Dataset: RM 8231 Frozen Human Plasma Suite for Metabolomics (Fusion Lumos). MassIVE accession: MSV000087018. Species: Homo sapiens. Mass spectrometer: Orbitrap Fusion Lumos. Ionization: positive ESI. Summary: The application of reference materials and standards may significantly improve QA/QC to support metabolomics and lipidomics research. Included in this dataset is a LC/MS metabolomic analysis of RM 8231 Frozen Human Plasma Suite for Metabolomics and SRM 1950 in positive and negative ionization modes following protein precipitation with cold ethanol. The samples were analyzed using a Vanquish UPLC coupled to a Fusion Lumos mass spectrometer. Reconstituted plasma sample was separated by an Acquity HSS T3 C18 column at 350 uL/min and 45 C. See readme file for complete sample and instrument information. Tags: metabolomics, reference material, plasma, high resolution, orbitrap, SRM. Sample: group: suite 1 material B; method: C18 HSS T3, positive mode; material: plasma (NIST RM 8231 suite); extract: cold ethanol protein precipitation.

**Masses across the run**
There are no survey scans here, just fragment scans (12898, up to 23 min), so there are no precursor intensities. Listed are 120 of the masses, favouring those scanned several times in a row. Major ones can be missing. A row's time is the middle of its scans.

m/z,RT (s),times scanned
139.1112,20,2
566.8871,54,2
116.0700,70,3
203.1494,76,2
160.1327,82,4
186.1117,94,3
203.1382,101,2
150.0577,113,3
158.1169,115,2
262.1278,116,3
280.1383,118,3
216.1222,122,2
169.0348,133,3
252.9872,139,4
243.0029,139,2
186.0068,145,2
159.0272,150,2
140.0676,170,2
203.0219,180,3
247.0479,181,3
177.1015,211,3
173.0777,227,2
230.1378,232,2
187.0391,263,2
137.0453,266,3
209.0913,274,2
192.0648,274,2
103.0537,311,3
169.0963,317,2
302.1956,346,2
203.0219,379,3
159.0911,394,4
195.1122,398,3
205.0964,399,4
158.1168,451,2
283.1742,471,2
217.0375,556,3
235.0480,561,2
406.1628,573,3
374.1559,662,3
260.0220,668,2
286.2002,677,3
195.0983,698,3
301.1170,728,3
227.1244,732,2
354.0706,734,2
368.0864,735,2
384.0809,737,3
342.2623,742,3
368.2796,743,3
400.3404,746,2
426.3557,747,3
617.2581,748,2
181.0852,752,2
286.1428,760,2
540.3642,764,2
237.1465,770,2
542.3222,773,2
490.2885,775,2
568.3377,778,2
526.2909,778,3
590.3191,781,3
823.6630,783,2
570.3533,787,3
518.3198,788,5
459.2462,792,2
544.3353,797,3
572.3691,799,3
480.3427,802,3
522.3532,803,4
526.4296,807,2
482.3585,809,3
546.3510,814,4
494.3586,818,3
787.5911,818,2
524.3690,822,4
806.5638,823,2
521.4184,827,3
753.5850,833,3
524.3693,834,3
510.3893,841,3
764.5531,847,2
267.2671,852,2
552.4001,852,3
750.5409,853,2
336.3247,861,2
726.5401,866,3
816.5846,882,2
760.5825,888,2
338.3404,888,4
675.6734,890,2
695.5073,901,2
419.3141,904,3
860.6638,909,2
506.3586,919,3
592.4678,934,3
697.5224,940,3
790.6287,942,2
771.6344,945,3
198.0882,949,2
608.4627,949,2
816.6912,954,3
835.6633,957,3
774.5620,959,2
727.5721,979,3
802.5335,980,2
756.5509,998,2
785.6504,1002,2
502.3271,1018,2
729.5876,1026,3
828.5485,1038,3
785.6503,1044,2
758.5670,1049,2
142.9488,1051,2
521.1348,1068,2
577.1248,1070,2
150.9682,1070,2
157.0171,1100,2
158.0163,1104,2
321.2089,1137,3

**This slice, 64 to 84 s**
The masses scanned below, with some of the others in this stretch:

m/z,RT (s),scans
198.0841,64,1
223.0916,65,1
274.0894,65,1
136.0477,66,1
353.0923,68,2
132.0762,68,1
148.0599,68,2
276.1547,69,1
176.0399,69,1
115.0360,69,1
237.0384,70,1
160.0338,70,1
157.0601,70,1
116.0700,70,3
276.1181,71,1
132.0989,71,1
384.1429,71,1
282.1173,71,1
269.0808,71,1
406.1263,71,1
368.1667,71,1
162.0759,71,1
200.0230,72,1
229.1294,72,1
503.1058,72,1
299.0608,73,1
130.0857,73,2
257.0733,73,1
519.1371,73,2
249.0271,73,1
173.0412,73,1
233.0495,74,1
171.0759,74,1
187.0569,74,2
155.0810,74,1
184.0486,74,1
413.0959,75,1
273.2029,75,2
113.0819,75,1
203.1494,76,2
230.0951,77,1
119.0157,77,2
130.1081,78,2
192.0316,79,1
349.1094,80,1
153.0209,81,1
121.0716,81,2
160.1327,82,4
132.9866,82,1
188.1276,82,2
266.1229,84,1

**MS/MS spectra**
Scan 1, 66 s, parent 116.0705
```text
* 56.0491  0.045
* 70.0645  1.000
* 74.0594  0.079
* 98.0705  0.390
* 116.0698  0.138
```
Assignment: Assigned ions: 74.0594 C3H8NO+, 70.0645 C4H8N+, 56.0491 C3H6N+. C5H9NO2, seen as [M+H]+; assigned to Proline, O=C(O)C1CCCN1. Class: Carboxylic acids and derivatives.
Candidates for C5H9NO2 [M+H]+, with the chance of each:
- Proline, O=C(O)C1CCCN1 (0.93)
- something else (0.07)

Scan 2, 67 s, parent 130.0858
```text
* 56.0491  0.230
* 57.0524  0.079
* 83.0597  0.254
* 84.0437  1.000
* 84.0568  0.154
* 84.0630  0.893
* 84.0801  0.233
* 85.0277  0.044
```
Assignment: Assigned product ions: 84.0801 C5H10N+, 84.0437 C4H6NO+, 56.0491 C3H6N+. Ion C6H12NO2+, likely [M+H]+ of C6H11NO2; structure open.

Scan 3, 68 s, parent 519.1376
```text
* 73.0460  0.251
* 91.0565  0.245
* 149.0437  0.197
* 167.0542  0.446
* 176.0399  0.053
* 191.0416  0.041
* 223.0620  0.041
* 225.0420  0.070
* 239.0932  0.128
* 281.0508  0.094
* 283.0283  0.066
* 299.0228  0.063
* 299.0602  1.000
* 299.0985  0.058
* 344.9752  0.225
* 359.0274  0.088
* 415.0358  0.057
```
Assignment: Reads as siloxane background ion.

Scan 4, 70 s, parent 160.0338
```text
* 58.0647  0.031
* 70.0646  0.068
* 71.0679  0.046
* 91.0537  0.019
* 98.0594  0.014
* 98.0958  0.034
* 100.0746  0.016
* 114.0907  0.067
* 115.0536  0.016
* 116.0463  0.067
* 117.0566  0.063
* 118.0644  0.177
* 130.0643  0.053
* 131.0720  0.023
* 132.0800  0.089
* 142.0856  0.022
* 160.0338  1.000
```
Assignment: Appears at about the same time as scan 1, and the two masses fit one molecule, C5H9NO2, as [M+H]+ there and [M+2Na-H]+ here. From this scan alone: Small ions: 115.0536 C9H7+.

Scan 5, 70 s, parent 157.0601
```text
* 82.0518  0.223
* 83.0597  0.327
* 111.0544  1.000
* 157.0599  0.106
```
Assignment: Neutral losses: CH2O2 to 111.0544, C2H2O3 to 83.0597. Assigned product ions: 111.0544 C5H7N2O+, 83.0597 C4H7N2+. [M+H]+ of C6H8N2O3, probably O=C(O)C(O)Cc1c[nH]cn1. Class: Azoles.
Candidates for C6H8N2O3 [M+H]+, with the chance of each:
- O=C(O)C(O)Cc1c[nH]cn1 (0.81)
- something else (0.19)

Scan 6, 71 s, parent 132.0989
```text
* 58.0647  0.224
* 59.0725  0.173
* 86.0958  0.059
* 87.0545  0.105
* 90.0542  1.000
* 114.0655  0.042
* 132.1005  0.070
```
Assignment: Fragments: 90.0542 C3H8NO2+, 58.0647 C3H8N+. Ion C6H14NO2+, likely [M+H]+ of C6H13NO2; structure open.

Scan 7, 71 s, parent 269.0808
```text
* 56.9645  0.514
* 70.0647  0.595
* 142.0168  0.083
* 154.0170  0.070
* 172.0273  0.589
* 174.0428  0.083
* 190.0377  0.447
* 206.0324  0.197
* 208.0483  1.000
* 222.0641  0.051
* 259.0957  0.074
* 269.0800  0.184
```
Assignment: Probably not a sample metabolite as such: calcium adduct ion, CaC10H17N2O4+.

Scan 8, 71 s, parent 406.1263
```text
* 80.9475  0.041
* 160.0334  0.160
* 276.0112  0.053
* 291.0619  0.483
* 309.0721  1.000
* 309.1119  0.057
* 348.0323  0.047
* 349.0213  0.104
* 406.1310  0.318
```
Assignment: Tentative formulas, best first: C15H24N3O8S+, score 0.10.

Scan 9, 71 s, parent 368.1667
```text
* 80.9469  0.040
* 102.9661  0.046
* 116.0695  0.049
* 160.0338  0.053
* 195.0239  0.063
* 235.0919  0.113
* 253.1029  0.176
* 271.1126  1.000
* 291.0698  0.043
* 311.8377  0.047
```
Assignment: Tentative formulas, best first: C16H27NNaO7+, score 0.27.

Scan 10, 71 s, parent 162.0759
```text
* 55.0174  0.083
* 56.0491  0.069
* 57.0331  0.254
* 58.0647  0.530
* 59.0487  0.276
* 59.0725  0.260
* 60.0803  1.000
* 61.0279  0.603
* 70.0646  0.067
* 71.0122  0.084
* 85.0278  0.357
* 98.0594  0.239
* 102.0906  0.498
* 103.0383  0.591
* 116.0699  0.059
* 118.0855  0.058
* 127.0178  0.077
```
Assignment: Neutral losses: CH2O2 + H2O to 98.0594. Assigned ions: 103.0383 C4H7O3+, 85.0278 C4H5O2+, 61.0279 C2H5O2+, 60.0803 C3H10N+, 59.0487 C3H7O+, 58.0647 C3H8N+. Ion C6H12NO4+, likely [M+H]+ of C6H11NO4; structure open.

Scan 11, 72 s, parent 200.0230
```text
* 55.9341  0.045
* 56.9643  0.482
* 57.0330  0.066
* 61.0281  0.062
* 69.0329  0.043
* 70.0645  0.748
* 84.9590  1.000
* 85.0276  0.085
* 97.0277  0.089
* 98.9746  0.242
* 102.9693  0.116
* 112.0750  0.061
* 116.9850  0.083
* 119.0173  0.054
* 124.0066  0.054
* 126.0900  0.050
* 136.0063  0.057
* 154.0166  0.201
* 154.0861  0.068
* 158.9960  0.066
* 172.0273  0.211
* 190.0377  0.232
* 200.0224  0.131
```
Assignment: Probably not a sample metabolite as such: calcium adduct ion, CaC6H10NO4+.

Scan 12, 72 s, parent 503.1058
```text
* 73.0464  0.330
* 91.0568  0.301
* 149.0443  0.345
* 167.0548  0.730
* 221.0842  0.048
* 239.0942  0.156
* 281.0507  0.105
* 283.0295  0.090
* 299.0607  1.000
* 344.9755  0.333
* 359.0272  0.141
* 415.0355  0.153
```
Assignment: Small ions: 167.0548 C6H7N4O2+, 149.0443 C6H5N4O+.

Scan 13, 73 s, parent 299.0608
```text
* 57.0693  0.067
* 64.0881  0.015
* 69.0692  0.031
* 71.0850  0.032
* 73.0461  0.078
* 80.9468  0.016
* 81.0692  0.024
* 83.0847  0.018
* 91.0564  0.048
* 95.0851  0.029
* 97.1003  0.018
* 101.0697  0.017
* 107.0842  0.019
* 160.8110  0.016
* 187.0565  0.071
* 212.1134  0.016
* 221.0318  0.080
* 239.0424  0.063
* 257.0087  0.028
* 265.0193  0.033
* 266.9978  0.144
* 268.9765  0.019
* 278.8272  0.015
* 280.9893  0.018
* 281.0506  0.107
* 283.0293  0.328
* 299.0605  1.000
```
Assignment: Small ions: 95.0851 C7H11+, 81.0692 C6H9+, 71.0850 C5H11+, 69.0692 C5H9+, 57.0693 C4H9+.

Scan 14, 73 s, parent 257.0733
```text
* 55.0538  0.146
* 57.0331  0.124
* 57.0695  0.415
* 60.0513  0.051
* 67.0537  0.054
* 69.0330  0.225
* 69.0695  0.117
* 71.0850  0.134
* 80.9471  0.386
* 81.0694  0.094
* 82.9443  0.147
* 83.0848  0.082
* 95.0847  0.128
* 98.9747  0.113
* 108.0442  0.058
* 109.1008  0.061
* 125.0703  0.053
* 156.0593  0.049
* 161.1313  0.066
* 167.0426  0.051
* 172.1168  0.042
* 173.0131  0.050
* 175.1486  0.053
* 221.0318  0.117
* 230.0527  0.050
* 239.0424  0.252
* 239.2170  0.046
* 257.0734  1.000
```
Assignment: Ion formula probably C8H14N2NaO6+. May be an in-source fragment.

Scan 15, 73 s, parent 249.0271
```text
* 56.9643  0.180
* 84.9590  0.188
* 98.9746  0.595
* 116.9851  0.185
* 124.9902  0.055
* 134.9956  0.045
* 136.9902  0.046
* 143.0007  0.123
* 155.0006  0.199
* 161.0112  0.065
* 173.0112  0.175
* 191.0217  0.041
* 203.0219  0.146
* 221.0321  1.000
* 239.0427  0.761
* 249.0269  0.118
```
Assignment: Probably not a sample metabolite as such: calcium adduct ion, CaC7H13O7+.

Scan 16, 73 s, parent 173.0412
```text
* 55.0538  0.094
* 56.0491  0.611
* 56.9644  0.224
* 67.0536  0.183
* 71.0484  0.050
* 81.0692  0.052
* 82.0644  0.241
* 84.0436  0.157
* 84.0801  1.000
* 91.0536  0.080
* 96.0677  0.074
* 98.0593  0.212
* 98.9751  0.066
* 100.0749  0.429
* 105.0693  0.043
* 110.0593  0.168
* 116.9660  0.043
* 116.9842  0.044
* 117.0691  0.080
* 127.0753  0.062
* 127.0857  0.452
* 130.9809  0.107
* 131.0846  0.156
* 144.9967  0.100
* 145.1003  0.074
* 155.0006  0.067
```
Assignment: No annotation.

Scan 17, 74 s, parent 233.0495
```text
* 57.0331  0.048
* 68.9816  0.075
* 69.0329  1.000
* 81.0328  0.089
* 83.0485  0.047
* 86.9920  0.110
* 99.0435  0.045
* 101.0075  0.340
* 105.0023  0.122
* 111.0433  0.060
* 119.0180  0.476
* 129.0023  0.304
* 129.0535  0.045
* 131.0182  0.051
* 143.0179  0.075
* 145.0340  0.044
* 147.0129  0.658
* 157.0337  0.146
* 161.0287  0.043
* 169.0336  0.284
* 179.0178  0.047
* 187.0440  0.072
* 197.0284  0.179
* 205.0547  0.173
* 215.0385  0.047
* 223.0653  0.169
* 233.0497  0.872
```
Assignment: Neutral losses: CO to 205.0547, 2 H2O to 197.0284, CH2O2 + H2O to 169.0336, C5H8O4 to 101.0075.

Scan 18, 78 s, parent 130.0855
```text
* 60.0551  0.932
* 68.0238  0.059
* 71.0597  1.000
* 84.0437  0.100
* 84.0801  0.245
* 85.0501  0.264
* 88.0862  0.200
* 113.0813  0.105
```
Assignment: Neutral losses: CH2O2 to 84.0801, C2H6O to 84.0437. Fragments: 84.0801 C5H10N+, 84.0437 C4H6NO+. Ion C6H12NO2+, likely [M+H]+ of C6H11NO2; structure open. Some main peaks are unassigned, so the spectrum may be mixed.

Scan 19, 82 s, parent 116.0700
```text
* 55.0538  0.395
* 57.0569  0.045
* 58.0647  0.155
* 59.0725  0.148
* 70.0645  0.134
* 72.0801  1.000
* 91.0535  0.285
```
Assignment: Fragments: 72.0801 C4H10N+, 58.0647 C3H8N+, 55.0538 C4H7+. Ion formula C5H10NO2+; adduct and structure open.

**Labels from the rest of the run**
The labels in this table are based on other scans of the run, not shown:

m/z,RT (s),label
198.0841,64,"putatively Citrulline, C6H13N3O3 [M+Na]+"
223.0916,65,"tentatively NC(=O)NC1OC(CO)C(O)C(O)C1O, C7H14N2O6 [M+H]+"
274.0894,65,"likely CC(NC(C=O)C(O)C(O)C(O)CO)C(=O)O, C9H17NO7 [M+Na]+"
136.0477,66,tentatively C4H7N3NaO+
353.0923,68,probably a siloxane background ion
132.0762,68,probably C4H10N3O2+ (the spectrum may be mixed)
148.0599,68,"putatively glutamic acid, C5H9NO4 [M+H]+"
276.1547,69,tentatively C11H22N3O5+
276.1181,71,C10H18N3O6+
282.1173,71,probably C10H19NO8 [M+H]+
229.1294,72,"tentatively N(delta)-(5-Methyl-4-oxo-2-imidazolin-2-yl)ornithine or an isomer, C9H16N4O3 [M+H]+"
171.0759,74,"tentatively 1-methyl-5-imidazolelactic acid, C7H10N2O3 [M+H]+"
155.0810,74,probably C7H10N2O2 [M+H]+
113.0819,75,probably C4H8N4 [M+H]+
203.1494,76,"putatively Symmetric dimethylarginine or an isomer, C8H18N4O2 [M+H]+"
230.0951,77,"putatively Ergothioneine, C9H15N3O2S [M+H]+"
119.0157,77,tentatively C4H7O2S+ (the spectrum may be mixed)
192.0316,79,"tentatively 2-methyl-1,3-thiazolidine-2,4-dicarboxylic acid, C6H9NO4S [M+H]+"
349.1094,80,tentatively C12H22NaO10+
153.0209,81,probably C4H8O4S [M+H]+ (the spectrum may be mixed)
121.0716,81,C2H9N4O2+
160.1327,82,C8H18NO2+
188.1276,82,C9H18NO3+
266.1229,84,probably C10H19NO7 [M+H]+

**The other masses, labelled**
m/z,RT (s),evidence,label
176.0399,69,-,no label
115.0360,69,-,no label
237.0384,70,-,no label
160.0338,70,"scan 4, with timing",probably [M+2Na-H]+ of the molecule that gives 116.0700 (Proline)
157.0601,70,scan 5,"likely O=C(O)C(O)Cc1c[nH]cn1, C6H8N2O3 [M+H]+"
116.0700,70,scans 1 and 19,"Proline, C5H9NO2 [M+H]+"
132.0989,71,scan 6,probably C6H13NO2 [M+H]+
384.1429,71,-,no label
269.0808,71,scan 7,probably a calcium adduct ion
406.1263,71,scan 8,no label
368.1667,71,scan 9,no label
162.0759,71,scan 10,probably C6H11NO4 [M+H]+
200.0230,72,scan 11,probably a calcium adduct ion
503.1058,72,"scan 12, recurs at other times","no label (perhaps background, or a peak's tail)"
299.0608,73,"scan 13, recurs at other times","no label (perhaps background, or a peak's tail)"
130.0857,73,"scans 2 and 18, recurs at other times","probably C6H11NO2 [M+H]+ (perhaps background, or a peak's tail)"
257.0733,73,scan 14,tentatively C8H14N2NaO6+
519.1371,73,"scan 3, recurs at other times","probably a siloxane background ion (perhaps background, or a peak's tail)"
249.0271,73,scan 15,probably a calcium adduct ion
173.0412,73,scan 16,no label
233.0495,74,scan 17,no label
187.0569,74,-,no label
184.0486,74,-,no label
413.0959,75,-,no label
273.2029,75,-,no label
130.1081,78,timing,probably [M+NH4]+ of the molecule that gives 113.0819 (C4H8N4)
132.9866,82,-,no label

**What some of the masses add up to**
- At 70 s, 2 masses probably come from one molecule, Proline (C5H9NO2): 116.0700 [M+H]+ and 160.0338 [M+2Na-H]+.
- At 75 s, 2 masses probably come from one molecule, C4H8N4: 113.0819 [M+H]+ and 130.1081 [M+NH4]+.